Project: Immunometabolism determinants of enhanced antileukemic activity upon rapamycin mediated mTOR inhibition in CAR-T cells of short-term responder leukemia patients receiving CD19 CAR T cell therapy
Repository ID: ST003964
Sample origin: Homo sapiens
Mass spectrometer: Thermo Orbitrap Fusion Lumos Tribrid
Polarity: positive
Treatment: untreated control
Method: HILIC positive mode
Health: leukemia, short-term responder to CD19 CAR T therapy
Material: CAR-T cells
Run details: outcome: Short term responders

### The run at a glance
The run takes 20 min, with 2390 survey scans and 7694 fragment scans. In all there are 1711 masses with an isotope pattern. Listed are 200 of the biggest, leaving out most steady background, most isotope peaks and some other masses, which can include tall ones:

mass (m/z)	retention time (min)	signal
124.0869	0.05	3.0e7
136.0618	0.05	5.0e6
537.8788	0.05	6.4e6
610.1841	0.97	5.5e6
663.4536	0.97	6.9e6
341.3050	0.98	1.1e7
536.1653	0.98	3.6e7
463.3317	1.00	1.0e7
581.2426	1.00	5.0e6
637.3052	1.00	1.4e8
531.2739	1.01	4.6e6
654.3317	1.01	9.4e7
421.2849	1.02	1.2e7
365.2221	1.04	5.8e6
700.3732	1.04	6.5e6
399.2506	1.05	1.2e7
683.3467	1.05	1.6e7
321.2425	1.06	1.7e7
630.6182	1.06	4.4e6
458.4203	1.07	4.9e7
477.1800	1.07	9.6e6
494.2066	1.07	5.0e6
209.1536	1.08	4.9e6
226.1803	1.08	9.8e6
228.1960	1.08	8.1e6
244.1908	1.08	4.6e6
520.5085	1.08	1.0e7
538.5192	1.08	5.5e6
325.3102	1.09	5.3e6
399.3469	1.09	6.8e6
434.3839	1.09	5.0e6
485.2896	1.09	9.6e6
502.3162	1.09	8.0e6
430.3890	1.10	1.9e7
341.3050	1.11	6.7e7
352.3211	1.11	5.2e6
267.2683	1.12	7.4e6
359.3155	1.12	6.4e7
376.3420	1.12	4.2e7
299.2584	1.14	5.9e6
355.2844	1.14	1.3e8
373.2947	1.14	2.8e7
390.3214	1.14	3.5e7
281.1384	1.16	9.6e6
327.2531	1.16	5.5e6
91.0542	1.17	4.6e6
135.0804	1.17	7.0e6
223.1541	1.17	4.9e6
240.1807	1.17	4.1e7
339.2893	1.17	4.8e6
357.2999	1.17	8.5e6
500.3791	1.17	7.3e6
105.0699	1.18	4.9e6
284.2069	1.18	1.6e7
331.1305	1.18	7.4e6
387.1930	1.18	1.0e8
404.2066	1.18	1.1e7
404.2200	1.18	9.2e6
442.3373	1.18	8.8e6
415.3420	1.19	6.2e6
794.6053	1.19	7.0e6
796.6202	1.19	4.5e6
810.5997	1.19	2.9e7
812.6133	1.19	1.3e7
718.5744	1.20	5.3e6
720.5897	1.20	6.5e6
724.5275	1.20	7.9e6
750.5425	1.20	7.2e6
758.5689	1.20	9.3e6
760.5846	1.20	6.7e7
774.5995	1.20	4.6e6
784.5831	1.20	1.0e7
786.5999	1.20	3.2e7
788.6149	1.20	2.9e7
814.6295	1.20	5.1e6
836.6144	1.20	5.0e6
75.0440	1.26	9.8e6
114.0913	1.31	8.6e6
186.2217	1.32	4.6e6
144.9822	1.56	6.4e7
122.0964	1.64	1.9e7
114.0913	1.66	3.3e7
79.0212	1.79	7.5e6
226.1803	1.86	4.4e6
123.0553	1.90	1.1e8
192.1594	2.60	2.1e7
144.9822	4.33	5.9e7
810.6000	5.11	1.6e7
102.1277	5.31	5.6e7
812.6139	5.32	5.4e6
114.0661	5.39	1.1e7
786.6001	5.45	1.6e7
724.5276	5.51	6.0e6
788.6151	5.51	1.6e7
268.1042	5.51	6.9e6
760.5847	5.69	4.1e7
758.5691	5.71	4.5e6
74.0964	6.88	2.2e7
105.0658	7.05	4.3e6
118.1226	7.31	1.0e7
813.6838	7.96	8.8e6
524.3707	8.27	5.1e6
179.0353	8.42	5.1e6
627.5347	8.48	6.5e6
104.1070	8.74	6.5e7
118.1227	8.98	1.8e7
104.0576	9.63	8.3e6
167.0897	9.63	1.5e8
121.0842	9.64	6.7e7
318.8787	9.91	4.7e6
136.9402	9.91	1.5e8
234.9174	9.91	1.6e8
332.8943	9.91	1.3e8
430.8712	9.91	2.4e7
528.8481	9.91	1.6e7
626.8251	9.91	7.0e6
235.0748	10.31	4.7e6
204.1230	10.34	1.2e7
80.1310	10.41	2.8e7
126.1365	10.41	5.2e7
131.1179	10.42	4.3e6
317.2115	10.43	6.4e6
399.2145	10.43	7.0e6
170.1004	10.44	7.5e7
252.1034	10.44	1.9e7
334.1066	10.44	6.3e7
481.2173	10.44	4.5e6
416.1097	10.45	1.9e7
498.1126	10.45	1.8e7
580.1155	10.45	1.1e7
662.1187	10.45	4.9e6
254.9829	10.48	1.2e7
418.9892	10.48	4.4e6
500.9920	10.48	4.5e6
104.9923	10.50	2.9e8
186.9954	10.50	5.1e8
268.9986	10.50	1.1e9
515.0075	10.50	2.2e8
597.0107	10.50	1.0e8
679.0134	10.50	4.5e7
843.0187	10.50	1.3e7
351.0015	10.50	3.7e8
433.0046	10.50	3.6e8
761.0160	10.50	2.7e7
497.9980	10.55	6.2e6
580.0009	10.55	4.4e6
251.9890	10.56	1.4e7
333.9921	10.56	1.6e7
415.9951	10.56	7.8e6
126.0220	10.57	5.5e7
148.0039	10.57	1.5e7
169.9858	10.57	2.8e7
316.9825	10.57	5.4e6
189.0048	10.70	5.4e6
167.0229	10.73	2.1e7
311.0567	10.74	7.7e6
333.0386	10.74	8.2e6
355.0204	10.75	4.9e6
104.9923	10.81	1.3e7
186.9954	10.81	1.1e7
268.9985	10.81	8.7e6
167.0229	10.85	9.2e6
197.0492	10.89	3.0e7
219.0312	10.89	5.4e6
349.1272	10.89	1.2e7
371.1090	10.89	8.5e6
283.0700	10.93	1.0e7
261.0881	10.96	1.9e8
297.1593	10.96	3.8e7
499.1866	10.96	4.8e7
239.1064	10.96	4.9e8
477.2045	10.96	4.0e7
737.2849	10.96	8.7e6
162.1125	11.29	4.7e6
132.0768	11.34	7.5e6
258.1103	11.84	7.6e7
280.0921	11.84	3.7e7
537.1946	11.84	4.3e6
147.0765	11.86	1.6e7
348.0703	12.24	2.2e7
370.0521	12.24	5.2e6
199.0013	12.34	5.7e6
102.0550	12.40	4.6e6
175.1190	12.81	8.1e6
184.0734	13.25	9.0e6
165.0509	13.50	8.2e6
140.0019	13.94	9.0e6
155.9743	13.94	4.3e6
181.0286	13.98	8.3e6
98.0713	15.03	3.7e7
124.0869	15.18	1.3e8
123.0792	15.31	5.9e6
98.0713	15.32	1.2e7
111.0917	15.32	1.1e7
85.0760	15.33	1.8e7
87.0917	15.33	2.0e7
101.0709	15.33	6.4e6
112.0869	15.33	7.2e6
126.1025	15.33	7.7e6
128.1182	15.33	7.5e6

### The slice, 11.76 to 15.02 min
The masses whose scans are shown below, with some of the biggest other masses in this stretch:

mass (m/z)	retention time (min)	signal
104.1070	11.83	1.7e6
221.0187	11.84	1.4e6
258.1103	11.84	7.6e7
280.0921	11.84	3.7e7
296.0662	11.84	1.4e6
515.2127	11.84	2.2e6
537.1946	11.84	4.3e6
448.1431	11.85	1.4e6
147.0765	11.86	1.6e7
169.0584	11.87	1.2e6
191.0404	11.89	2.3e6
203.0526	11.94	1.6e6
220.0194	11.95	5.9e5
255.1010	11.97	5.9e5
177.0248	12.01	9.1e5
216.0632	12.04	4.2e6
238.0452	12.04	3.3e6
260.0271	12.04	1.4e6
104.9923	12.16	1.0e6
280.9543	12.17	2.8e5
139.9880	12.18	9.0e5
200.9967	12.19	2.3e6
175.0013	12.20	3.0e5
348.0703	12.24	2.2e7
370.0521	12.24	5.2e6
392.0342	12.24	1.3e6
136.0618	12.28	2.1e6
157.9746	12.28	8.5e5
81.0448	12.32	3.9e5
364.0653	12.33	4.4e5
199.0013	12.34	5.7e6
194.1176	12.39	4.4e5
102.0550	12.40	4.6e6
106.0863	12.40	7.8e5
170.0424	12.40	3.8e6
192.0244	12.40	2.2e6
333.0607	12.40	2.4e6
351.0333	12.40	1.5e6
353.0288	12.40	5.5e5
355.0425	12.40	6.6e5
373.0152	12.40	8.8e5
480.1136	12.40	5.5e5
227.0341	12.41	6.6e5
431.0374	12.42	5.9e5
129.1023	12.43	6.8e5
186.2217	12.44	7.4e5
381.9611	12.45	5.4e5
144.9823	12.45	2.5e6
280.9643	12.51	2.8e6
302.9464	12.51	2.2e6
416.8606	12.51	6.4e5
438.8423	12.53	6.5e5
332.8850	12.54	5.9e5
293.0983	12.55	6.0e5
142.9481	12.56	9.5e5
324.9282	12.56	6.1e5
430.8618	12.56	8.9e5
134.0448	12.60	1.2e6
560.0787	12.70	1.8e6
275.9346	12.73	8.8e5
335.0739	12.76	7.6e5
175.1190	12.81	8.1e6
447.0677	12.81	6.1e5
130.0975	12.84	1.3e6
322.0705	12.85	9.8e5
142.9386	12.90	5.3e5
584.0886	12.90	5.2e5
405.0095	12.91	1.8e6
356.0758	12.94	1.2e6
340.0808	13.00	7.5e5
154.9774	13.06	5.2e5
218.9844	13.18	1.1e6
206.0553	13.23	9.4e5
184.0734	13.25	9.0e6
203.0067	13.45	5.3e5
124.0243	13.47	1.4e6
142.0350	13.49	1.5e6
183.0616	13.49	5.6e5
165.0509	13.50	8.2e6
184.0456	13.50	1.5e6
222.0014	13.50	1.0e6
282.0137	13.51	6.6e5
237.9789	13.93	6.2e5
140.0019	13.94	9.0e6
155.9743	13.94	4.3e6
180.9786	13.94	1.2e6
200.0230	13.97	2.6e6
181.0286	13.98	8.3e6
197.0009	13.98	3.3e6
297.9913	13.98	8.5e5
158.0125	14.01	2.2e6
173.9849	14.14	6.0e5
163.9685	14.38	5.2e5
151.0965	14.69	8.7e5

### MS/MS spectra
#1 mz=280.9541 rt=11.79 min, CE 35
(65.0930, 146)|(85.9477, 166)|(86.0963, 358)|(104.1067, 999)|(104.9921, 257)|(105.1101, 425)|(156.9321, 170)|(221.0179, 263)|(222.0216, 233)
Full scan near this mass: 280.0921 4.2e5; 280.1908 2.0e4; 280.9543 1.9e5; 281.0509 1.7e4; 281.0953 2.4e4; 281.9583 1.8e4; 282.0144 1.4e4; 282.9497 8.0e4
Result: No confident match or formula.

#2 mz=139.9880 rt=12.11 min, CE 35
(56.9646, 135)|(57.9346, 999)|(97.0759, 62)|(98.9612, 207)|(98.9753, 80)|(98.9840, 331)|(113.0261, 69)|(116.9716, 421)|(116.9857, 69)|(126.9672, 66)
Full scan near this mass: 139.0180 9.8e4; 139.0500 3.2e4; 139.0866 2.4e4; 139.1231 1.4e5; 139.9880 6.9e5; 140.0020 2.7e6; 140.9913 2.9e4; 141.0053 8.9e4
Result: Reads as inorganic or metal-containing ion. The spectrum may be mixed.

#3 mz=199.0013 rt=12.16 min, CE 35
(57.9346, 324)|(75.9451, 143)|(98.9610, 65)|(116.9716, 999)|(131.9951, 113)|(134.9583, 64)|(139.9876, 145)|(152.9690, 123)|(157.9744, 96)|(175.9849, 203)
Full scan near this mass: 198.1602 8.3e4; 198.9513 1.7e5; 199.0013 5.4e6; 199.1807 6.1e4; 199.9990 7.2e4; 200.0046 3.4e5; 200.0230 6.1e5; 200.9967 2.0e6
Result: Reads as inorganic or metal-containing ion.

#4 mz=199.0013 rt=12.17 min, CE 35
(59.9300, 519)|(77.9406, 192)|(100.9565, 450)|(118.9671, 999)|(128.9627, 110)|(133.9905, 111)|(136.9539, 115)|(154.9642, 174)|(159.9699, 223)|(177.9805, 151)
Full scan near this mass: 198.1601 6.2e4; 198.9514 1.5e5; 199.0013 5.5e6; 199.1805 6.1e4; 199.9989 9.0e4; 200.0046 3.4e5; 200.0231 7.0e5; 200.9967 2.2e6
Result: Reads as inorganic or metal-containing ion.

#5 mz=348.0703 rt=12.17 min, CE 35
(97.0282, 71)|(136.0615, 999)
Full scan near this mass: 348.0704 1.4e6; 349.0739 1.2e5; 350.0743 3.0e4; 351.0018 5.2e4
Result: [M+H]+ of C10H14N5O7P, probably adenosine 5'-monophosphate, Nc1ncnc2c1ncn2C1OC(COP(=O)(O)O)C(O)C1O.
Structure candidates for C10H14N5O7P [M+H]+, most likely first:
- 0.79 adenosine 5'-monophosphate, Nc1ncnc2c1ncn2C1OC(COP(=O)(O)O)C(O)C1O
- 0.05 2'-Adenylic acid, Nc1ncnc2c1ncn2C1OC(CO)C(O)C1OP(=O)(O)O
- 0.04 3'-AMP, Nc1ncnc2c1ncn2C1OC(CO)C(OP(=O)(O)O)C1O
- 0.03 7-(5-O-phosphono-ribofuranosyl)-7H-purin-2-amine, N=c1nc2ncn(C3OC(COP(=O)(O)O)C(O)C3O)c2c[nH]1
- 0.09 other
Fragment ions:
- m/z 97.0282 C5H5O2+
- m/z 136.0615 C5H6N5+ protonated adenine

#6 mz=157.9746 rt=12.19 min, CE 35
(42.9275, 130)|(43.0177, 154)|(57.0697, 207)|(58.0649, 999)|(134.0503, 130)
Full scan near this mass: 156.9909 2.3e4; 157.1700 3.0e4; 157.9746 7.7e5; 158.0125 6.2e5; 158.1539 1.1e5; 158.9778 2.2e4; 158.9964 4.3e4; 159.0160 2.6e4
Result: Unassigned.

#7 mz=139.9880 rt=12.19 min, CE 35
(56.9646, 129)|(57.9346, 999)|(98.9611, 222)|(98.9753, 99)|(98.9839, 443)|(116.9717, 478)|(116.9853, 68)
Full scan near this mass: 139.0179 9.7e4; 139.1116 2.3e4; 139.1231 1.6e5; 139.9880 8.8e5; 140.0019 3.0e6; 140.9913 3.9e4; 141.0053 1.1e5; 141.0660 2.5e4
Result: Reads as inorganic or metal-containing ion. The spectrum may be mixed.

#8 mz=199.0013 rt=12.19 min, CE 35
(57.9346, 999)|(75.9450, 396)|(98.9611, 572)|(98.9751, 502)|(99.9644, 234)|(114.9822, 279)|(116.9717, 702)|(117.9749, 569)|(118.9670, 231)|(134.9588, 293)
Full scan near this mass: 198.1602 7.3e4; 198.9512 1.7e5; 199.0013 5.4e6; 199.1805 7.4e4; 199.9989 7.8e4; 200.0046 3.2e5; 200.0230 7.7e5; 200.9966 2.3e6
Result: Reads as inorganic or metal-containing ion.

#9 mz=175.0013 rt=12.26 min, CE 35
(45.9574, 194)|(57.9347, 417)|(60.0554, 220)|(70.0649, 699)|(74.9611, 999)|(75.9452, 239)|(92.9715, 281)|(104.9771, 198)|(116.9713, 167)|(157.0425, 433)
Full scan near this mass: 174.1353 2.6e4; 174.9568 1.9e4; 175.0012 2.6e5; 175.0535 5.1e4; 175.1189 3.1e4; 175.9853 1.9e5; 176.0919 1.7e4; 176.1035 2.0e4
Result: Precursor loses C5H7NO3 to 45.9574.

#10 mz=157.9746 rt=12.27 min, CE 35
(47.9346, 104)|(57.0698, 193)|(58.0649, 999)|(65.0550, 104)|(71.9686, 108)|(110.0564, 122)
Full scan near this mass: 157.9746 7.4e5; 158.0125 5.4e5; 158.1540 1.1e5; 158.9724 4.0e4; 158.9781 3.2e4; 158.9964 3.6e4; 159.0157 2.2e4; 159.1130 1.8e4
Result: Unassigned.

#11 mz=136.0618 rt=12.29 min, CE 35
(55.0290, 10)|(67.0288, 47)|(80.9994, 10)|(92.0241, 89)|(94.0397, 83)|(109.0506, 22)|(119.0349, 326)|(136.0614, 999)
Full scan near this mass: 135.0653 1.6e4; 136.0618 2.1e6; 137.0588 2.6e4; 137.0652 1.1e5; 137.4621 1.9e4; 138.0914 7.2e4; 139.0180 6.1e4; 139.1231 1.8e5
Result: C5H5N5, seen as [M+H]+. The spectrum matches Adenine, Nc1ncnc2[nH]cnc12 (MSI level 2).
Fragment ions:
- m/z 55.0290 C2H3N2+ (C3H3N3 lost)
- m/z 67.0288 C3H3N2+ (C2H3N3 lost)
- m/z 92.0241 C4H2N3+ (CH4N2 lost)
- m/z 94.0397 C4H4N3+ (CH2N2 lost)
- m/z 109.0506 C4H5N4+ (HCN lost)
- m/z 119.0349 C5H3N4+ (NH3 lost)
- m/z 136.0614 C5H6N5+ precursor

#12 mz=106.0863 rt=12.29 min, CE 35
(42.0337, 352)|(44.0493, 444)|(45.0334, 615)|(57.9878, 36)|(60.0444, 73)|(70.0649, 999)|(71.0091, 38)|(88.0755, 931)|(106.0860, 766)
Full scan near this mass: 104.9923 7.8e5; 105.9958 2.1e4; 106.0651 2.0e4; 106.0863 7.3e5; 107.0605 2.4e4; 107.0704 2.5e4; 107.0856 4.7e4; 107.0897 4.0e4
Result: [M+H]+ of Diethanolamine (C4H11NO2); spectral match. OCCNCCO.
Fragment ions:
- m/z 42.0337 C2H4N+
- m/z 44.0493 C2H6N+ (C2H6O2 lost)
- m/z 45.0334 C2H5O+ (C2H7NO lost)
- m/z 70.0649 C4H8N+ (2 H2O lost)
- m/z 88.0755 C4H10NO+ (H2O lost)
- m/z 106.0860 C4H12NO2+ precursor

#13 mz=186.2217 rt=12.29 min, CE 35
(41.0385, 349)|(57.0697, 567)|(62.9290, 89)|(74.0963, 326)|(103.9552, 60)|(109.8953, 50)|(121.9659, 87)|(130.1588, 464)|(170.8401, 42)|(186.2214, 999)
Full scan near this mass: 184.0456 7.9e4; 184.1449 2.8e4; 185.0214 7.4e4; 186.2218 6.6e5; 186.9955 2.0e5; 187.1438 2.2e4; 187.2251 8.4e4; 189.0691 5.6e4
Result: The ion is C12H28N+.
Fragment ions:
- m/z 41.0385 C3H5+
- m/z 57.0697 C4H9+
- m/z 74.0963 C4H12N+
- m/z 130.1588 C8H20N+ (C4H8 lost)
- m/z 186.2214 C12H28N+ precursor

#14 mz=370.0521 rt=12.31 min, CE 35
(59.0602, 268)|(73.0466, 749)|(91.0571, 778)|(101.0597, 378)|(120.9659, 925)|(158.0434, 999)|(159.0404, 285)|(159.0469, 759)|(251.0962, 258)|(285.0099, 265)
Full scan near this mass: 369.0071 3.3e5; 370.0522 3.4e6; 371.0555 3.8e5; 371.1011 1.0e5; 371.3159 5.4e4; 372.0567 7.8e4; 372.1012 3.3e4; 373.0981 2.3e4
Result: Appears at about the same time as scan 5, and together they fit one molecule, C10H14N5O7P, as [M+H]+ there and [M+Na]+ here. [M+Na]+ of C10H14N5O7P; probably adenosine 5'-monophosphate, Nc1ncnc2c1ncn2C1OC(COP(=O)(O)O)C(O)C1O or a near isomer.

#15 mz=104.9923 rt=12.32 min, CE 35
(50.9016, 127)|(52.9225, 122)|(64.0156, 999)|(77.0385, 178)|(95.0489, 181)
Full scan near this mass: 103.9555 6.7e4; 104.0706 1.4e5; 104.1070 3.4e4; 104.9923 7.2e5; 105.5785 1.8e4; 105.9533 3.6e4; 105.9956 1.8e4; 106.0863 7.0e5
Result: Not annotated.

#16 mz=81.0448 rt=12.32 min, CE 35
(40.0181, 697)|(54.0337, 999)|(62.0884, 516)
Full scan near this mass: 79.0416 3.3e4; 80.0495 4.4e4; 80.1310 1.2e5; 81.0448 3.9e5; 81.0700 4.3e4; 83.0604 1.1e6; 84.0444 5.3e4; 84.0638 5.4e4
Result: The ion is C4H5N2+.
Fragment ions:
- m/z 40.0181 C2H2N+ (C2H3N lost)
- m/z 54.0337 C3H4N+ (HCN lost)

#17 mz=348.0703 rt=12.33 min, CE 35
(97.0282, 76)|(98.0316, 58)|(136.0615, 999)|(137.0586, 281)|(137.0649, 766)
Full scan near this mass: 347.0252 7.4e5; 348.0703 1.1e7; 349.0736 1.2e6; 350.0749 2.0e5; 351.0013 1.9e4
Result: [M+H]+ of C10H14N5O7P; probably adenosine 5'-monophosphate, Nc1ncnc2c1ncn2C1OC(COP(=O)(O)O)C(O)C1O or a near isomer. Likely class: Purine nucleotides.
Structure candidates for C10H14N5O7P [M+H]+, most likely first:
- 0.27 adenosine 5'-monophosphate, Nc1ncnc2c1ncn2C1OC(COP(=O)(O)O)C(O)C1O
- 0.08 2'-Adenylic acid, Nc1ncnc2c1ncn2C1OC(CO)C(O)C1OP(=O)(O)O
- 0.04 3'-AMP, Nc1ncnc2c1ncn2C1OC(CO)C(OP(=O)(O)O)C1O
- 0.03 Alpha-adenosine monophosphate, Nc1ncnc2ncn(C3OC(COP(=O)(O)O)C(O)C3O)c12
- 0.03 7-(5-O-phosphono-ribofuranosyl)-7H-purin-2-amine, N=c1nc2ncn(C3OC(COP(=O)(O)O)C(O)C3O)c2c[nH]1
- 0.55 other
Fragment ions:
- m/z 97.0282 C5H5O2+
- m/z 136.0615 C5H6N5+

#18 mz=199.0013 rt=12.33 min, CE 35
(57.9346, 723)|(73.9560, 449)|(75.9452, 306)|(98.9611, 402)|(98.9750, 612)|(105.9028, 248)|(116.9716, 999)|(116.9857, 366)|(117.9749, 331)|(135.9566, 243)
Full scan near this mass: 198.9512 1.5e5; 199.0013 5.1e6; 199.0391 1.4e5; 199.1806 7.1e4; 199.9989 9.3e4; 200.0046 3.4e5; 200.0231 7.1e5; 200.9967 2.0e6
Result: Reads as inorganic or metal-containing ion.

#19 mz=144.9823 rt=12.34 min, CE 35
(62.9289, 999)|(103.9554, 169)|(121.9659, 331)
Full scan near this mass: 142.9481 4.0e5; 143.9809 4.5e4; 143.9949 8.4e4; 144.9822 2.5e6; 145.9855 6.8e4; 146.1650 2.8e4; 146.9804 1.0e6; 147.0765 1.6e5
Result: Reads as inorganic or metal-containing ion.

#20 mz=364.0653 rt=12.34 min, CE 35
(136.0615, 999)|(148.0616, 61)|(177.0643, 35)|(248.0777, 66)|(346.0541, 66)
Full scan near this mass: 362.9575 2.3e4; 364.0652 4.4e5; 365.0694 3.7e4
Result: Likely formula C10H14N5O8P ([M+H]+, ion C10H15N5O8P+).
Structure candidates for C10H14N5O8P [M+H]+, most likely first:
- 0.07 Fosdenopterin, Nc1nc2c(c(=O)[nH]1)NC1C(N2)OC2COP(=O)(O)OC2C1(O)O
- 0.03 Nc1ncnc2c1ncn2C1(O)OC(COP(=O)(O)O)C(O)C1O (in silico)
- 0.90 other
Fragment ions:
- m/z 136.0615 C5H6N5+
- m/z 148.0616 C6H6N5+
- m/z 346.0541 C10H13N5O7P+ (H2O lost)

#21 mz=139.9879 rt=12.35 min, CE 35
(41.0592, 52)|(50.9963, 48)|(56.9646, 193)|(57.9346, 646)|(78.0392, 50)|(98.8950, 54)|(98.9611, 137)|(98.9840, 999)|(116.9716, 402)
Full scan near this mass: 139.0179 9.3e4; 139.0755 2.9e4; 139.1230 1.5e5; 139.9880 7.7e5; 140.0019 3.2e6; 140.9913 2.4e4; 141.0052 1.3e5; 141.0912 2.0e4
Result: Reads as inorganic or metal-containing ion. The spectrum may be mixed.

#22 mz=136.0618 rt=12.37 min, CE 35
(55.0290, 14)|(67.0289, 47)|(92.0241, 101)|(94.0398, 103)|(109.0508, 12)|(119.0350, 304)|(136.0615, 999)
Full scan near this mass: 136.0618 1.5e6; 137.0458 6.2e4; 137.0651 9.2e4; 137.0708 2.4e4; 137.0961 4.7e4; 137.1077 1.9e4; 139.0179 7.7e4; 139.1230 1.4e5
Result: [M+H]+, C5H5N5, Nc1ncnc2[nH]cnc12, Adenine [level 2].
Fragment ions:
- m/z 55.0290 C2H3N2+ (C3H3N3 lost)
- m/z 67.0289 C3H3N2+ (C2H3N3 lost)
- m/z 92.0241 C4H2N3+ (CH4N2 lost)
- m/z 94.0398 C4H4N3+ (CH2N2 lost)
- m/z 109.0508 C4H5N4+ (HCN lost)
- m/z 119.0350 C5H3N4+ (NH3 lost)
- m/z 136.0615 C5H6N5+ precursor

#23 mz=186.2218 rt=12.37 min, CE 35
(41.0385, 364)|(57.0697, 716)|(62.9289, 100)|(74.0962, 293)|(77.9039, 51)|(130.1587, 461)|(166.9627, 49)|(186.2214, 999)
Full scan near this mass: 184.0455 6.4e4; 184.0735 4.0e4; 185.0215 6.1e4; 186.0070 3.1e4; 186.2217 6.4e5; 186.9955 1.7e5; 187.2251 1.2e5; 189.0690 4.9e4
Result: The ion is C12H28N+.
Fragment ions:
- m/z 41.0385 C3H5+
- m/z 57.0697 C4H9+
- m/z 74.0962 C4H12N+
- m/z 130.1587 C8H20N+ (C4H8 lost)
- m/z 186.2214 C12H28N+ precursor

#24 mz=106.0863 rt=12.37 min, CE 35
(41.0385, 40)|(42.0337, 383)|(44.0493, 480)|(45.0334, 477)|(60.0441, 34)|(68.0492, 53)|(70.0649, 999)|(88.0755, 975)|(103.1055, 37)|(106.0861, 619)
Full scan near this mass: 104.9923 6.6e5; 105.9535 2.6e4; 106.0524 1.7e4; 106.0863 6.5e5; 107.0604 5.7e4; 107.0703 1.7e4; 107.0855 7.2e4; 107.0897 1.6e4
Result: [M+H]+, C4H11NO2, OCCNCCO, Diethanolamine [level 2].
Fragment ions:
- m/z 41.0385 C3H5+
- m/z 42.0337 C2H4N+
- m/z 44.0493 C2H6N+ (C2H6O2 lost)
- m/z 45.0334 C2H5O+ (C2H7NO lost)
- m/z 70.0649 C4H8N+ (2 H2O lost)
- m/z 88.0755 C4H10NO+ (H2O lost)
- m/z 106.0861 C4H12NO2+ precursor

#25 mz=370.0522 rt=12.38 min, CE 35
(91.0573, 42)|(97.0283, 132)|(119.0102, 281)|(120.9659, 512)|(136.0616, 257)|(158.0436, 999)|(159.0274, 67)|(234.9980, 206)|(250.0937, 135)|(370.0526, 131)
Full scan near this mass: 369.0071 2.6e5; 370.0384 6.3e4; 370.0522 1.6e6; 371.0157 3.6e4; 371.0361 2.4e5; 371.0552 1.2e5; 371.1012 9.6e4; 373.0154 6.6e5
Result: This mass peaks at the same time as that of scan 5, and the two masses fit one molecule, C10H14N5O7P, as [M+H]+ there and [M+Na]+ here. Level 2: adenosine 5'-monophosphate | C10H14N5O7P | [M+Na]+ | Nc1ncnc2c1ncn2C1OC(COP(=O)(O)O)C(O)C1O.
Fragment ions:
- m/z 97.0283 C5H5O2+
- m/z 119.0102 C5H4NaO2+
- m/z 136.0616 C5H6N5+ protonated adenine
- m/z 370.0526 C10H14N5NaO7P+ precursor

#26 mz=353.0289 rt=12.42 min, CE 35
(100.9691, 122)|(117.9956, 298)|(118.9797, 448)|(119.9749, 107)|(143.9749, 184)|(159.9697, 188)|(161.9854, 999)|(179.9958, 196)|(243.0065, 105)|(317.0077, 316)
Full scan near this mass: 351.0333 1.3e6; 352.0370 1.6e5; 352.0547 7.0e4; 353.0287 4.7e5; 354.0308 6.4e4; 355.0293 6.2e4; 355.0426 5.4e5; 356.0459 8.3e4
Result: Precursor loses 2 H2O to 317.0077.

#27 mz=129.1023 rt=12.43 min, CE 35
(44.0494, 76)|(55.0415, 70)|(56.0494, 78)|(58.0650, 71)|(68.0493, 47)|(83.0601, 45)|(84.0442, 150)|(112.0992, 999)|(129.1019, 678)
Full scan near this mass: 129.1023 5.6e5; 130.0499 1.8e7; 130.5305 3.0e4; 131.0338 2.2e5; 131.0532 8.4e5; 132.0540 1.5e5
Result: The ion is C6H13N2O+.
Fragment ions:
- m/z 44.0494 C2H6N+ (C4H7NO lost)
- m/z 56.0494 C3H6N+ (C3H7NO lost)
- m/z 58.0650 C3H8N+ (C3H5NO lost)
- m/z 68.0493 C4H6N+ (C2H7NO lost)
- m/z 83.0601 C4H7N2+ (C2H6O lost)
- m/z 84.0442 C4H6NO+ (C2H7N lost)
- m/z 129.1019 C6H13N2O+ precursor

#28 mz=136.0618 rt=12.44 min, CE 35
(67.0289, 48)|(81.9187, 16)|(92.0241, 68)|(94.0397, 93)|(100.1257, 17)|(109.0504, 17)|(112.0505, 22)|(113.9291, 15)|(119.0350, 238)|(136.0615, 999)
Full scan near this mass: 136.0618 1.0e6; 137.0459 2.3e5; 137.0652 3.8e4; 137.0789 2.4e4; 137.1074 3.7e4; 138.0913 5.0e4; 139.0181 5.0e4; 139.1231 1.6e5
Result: The ion is C5H6N5+. May be an in-source fragment.
Fragment ions:
- m/z 67.0289 C3H3N2+ (C2H3N3 lost)
- m/z 92.0241 C4H2N3+ (CH4N2 lost)
- m/z 94.0397 C4H4N3+ (CH2N2 lost)
- m/z 109.0504 C4H5N4+ (HCN lost)
- m/z 119.0350 C5H3N4+ (NH3 lost)
- m/z 136.0615 C5H6N5+ precursor

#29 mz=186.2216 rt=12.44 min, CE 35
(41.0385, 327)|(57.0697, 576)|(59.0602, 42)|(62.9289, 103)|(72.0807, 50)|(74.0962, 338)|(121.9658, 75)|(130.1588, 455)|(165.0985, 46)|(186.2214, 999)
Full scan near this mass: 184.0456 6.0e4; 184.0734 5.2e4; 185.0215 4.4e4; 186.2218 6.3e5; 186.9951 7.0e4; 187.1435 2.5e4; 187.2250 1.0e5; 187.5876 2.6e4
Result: The ion is C12H28N+. Likely class: Organonitrogen compounds.
Fragment ions:
- m/z 41.0385 C3H5+
- m/z 57.0697 C4H9+
- m/z 72.0807 C4H10N+
- m/z 74.0962 C4H12N+
- m/z 130.1588 C8H20N+ (C4H8 lost)
- m/z 186.2214 C12H28N+ precursor

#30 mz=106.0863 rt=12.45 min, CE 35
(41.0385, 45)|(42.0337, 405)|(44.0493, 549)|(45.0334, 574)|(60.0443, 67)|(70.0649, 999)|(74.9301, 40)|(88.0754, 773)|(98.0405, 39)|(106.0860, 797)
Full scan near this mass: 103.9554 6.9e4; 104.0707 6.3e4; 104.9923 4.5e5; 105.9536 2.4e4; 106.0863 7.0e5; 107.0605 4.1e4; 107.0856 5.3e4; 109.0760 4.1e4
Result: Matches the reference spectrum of Diethanolamine. Formula C4H11NO2, ion [M+H]+, structure OCCNCCO.
Fragment ions:
- m/z 41.0385 C3H5+
- m/z 42.0337 C2H4N+
- m/z 44.0493 C2H6N+ (C2H6O2 lost)
- m/z 45.0334 C2H5O+ (C2H7NO lost)
- m/z 70.0649 C4H8N+ (2 H2O lost)
- m/z 88.0754 C4H10NO+ (H2O lost)
- m/z 106.0860 C4H12NO2+ precursor

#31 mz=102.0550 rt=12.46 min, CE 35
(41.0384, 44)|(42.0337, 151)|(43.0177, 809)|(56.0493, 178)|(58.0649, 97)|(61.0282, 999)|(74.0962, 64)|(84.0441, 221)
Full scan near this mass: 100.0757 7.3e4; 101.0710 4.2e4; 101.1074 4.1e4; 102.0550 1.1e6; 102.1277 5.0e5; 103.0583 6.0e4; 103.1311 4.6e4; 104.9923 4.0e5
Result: The ion is C4H8NO2+. May be an in-source fragment.
Fragment ions:
- m/z 41.0384 C3H5+ (CH3NO2 lost)
- m/z 42.0337 C2H4N+ (C2H4O2 lost)
- m/z 43.0177 C2H3O+ (C2H5NO lost)
- m/z 56.0493 C3H6N+ (CH2O2 lost)
- m/z 58.0649 C3H8N+ (CO2 lost)
- m/z 61.0282 C2H5O2+ (C2H3N lost)
- m/z 84.0441 C4H6NO+ (H2O lost)

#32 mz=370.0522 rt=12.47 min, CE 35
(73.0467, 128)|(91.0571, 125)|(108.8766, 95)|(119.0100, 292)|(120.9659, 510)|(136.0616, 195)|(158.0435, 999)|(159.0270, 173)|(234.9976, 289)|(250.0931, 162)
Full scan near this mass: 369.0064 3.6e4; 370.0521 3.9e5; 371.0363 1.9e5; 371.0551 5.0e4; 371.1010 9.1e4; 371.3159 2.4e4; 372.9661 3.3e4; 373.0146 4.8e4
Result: This mass peaks at the same time as that of scan 5, and the two masses fit one molecule, C10H14N5O7P, as [M+H]+ there and [M+Na]+ here. Level 2: adenosine 5'-monophosphate | C10H14N5O7P | [M+Na]+ | Nc1ncnc2c1ncn2C1OC(COP(=O)(O)O)C(O)C1O.
Fragment ions:
- m/z 119.0100 C5H4NaO2+
- m/z 136.0616 C5H6N5+ protonated adenine

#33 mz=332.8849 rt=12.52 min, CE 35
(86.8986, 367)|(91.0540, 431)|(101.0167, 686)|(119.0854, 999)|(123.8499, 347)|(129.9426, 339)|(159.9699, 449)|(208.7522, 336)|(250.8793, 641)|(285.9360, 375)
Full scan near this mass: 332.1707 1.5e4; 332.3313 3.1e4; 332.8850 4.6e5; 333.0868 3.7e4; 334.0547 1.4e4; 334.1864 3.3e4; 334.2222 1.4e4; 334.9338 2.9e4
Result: Reads as inorganic or metal-containing ion.

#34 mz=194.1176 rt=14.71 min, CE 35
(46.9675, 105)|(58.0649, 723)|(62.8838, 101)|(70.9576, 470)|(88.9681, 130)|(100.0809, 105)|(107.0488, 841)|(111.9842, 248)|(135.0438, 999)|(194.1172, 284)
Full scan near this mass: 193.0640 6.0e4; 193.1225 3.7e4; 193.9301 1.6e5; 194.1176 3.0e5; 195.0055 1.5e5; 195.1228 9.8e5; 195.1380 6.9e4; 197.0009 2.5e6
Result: Precursor loses C3H9N to 135.0438. By mass alone: 107.0488 C7H7O+, 58.0649 C3H8N+.

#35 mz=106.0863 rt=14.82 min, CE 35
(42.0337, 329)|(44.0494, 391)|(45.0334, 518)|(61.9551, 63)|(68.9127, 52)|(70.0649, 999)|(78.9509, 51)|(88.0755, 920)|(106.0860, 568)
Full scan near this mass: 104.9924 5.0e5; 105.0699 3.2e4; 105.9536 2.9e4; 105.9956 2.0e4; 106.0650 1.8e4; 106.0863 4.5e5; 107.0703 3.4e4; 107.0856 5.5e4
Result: Level 2: Diethanolamine | C4H11NO2 | [M+H]+ | OCCNCCO.
Fragment ions:
- m/z 42.0337 C2H4N+
- m/z 44.0494 C2H6N+ (C2H6O2 lost)
- m/z 45.0334 C2H5O+ (C2H7NO lost)
- m/z 70.0649 C4H8N+ (2 H2O lost)
- m/z 88.0755 C4H10NO+ (H2O lost)
- m/z 106.0860 C4H12NO2+ precursor

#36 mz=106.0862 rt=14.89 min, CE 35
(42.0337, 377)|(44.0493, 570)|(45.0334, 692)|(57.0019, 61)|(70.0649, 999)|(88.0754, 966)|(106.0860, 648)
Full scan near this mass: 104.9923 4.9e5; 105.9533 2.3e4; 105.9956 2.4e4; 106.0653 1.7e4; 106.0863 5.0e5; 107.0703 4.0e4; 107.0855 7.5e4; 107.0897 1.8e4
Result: [M+H]+, C4H11NO2, OCCNCCO, Diethanolamine [level 2].
Fragment ions:
- m/z 42.0337 C2H4N+
- m/z 44.0493 C2H6N+ (C2H6O2 lost)
- m/z 45.0334 C2H5O+ (C2H7NO lost)
- m/z 70.0649 C4H8N+ (2 H2O lost)
- m/z 88.0754 C4H10NO+ (H2O lost)
- m/z 106.0860 C4H12NO2+ precursor

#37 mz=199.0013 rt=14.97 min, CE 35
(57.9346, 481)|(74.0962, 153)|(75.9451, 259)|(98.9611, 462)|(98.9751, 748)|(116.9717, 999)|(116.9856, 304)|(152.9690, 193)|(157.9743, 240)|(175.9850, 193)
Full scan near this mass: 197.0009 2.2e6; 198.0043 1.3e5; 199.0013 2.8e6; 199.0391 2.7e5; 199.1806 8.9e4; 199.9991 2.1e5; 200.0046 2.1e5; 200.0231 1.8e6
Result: Reads as inorganic or metal-containing ion.

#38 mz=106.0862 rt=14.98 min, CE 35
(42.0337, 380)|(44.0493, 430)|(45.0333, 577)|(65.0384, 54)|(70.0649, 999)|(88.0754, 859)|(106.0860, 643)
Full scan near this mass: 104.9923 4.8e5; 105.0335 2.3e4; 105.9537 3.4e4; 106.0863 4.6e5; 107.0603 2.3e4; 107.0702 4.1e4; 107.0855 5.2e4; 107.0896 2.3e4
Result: [M+H]+ of Diethanolamine (C4H11NO2); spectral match. OCCNCCO.
Fragment ions:
- m/z 42.0337 C2H4N+
- m/z 44.0493 C2H6N+ (C2H6O2 lost)
- m/z 45.0333 C2H5O+ (C2H7NO lost)
- m/z 70.0649 C4H8N+ (2 H2O lost)
- m/z 88.0754 C4H10NO+ (H2O lost)
- m/z 106.0860 C4H12NO2+ precursor

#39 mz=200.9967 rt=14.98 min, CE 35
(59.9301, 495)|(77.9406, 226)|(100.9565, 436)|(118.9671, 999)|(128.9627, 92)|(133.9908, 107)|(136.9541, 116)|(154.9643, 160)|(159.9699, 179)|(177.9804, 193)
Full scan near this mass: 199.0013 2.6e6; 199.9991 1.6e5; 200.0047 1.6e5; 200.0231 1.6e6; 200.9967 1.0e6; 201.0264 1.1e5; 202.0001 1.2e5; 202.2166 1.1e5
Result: Reads as inorganic or metal-containing ion.

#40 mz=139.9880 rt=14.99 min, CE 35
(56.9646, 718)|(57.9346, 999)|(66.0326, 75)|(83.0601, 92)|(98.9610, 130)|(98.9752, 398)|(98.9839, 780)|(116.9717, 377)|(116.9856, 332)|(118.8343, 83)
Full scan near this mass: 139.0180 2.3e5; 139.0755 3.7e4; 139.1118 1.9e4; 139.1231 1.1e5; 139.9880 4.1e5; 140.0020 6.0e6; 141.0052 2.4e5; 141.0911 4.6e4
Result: Reads as inorganic or metal-containing ion. The spectrum may be mixed.

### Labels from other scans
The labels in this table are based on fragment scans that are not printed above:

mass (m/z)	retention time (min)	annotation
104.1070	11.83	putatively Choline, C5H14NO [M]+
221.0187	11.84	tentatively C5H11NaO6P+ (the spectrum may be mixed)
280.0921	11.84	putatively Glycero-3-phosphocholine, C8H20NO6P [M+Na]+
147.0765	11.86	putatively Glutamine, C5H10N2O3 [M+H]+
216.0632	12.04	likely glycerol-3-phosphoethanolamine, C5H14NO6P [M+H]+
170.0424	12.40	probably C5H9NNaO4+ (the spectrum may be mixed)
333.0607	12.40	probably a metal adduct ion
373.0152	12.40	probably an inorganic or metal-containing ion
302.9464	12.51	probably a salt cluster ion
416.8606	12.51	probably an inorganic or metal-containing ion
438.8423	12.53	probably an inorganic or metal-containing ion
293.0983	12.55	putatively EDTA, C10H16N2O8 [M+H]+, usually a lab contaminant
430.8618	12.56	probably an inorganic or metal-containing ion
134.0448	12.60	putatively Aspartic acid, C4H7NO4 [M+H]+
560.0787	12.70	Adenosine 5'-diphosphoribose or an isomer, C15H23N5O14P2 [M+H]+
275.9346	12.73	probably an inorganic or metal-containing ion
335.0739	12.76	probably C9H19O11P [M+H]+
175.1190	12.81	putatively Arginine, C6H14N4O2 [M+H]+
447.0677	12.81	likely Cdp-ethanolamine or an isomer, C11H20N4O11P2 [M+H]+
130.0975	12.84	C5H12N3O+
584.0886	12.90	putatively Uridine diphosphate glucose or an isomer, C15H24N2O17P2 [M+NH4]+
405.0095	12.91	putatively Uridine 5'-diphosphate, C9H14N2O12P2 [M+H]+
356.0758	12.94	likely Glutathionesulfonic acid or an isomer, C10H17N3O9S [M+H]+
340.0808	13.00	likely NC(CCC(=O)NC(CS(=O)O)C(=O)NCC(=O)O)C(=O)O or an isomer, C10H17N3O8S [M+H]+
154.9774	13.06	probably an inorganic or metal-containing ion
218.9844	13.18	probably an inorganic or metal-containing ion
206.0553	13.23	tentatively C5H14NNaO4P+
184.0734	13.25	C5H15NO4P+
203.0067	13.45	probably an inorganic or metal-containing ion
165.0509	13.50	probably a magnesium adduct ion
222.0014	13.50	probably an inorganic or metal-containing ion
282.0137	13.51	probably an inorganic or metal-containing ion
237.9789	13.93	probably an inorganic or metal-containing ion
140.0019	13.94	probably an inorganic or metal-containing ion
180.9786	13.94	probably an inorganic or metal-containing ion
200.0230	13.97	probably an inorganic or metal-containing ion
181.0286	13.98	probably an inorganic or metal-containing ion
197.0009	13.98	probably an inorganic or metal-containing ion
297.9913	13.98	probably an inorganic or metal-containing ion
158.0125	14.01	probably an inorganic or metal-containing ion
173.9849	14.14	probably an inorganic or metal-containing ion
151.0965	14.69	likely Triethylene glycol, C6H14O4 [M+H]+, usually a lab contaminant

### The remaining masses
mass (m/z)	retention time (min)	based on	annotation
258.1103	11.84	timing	probably [M+H]+ of the molecule that gives 280.0921 (putatively Glycero-3-phosphocholine)
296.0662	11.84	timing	probably [M+K]+ of the molecule that gives 280.0921 (putatively Glycero-3-phosphocholine)
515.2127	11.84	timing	probably [2M+H]+ of the molecule that gives 280.0921 (putatively Glycero-3-phosphocholine)
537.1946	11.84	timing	probably [2M+Na]+ of the molecule that gives 280.0921 (putatively Glycero-3-phosphocholine)
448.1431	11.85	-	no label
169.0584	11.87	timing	probably [M+Na]+ of the molecule that gives 147.0765 (putatively Glutamine)
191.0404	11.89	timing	probably [M+2Na-H]+ of the molecule that gives 147.0765 (putatively Glutamine)
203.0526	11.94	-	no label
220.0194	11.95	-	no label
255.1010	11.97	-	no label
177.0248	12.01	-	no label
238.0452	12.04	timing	probably [M+Na]+ of the molecule that gives 216.0632 (likely glycerol-3-phosphoethanolamine)
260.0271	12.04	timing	probably [M+2Na-H]+ of the molecule that gives 216.0632 (likely glycerol-3-phosphoethanolamine)
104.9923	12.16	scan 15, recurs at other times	no label (perhaps background, or a peak's tail)
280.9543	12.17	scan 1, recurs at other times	no label (perhaps background, or a peak's tail)
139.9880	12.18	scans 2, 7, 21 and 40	probably an inorganic or metal-containing ion
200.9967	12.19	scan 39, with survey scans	probably an isotope peak of 199.0013
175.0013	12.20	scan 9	no label
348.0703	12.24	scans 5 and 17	likely adenosine 5'-monophosphate, C10H14N5O7P [M+H]+
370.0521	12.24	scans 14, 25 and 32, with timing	probably [M+Na]+ of the molecule that gives 348.0703 (likely adenosine 5'-monophosphate)
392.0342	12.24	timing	probably [M+2Na-H]+ of the molecule that gives 348.0703 (likely adenosine 5'-monophosphate)
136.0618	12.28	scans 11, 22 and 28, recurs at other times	putatively Adenine, C5H5N5 [M+H]+ (perhaps background, or a peak's tail)
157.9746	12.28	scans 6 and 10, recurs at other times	no label (perhaps background, or a peak's tail)
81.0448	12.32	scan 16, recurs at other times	C4H5N2+ (perhaps background, or a peak's tail)
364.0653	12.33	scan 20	probably C10H14N5O8P [M+H]+
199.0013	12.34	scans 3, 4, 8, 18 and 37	probably an inorganic or metal-containing ion
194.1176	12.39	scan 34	no label
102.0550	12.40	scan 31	C4H8NO2+
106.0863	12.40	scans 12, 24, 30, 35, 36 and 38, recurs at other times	putatively Diethanolamine, C4H11NO2 [M+H]+, usually a lab contaminant (perhaps background, or a peak's tail)
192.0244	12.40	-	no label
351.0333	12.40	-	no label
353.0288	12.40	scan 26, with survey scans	probably an isotope peak of 351.0333
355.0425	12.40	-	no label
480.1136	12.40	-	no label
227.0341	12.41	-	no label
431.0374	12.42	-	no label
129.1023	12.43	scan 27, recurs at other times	C6H13N2O+ (perhaps background, or a peak's tail)
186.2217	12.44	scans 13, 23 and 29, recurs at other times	C12H28N+ (perhaps background, or a peak's tail)
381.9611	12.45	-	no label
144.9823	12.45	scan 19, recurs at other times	probably an inorganic or metal-containing ion (perhaps background, or a peak's tail)
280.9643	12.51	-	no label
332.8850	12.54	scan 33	probably an inorganic or metal-containing ion
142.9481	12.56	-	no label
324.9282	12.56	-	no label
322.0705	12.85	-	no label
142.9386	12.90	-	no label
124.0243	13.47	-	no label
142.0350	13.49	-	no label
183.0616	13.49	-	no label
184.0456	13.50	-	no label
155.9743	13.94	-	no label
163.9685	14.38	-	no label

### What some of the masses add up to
- At 11.84 min, 5 masses probably come from one molecule, putatively Glycero-3-phosphocholine (C8H20NO6P): 280.0921 [M+Na]+, 258.1103 [M+H]+, 296.0662 [M+K]+, 515.2127 [2M+H]+ and 537.1946 [2M+Na]+.
- At 11.86 min, 3 masses probably come from one molecule, putatively Glutamine (C5H10N2O3): 147.0765 [M+H]+, 169.0584 [M+Na]+ and 191.0404 [M+2Na-H]+.
- At 12.04 min, 3 masses probably come from one molecule, likely glycerol-3-phosphoethanolamine (C5H14NO6P): 216.0632 [M+H]+, 238.0452 [M+Na]+ and 260.0271 [M+2Na-H]+.
- At 12.24 min, 3 masses probably come from one molecule, likely adenosine 5'-monophosphate (C10H14N5O7P): 348.0703 [M+H]+, 370.0521 [M+Na]+ and 392.0342 [M+2Na-H]+.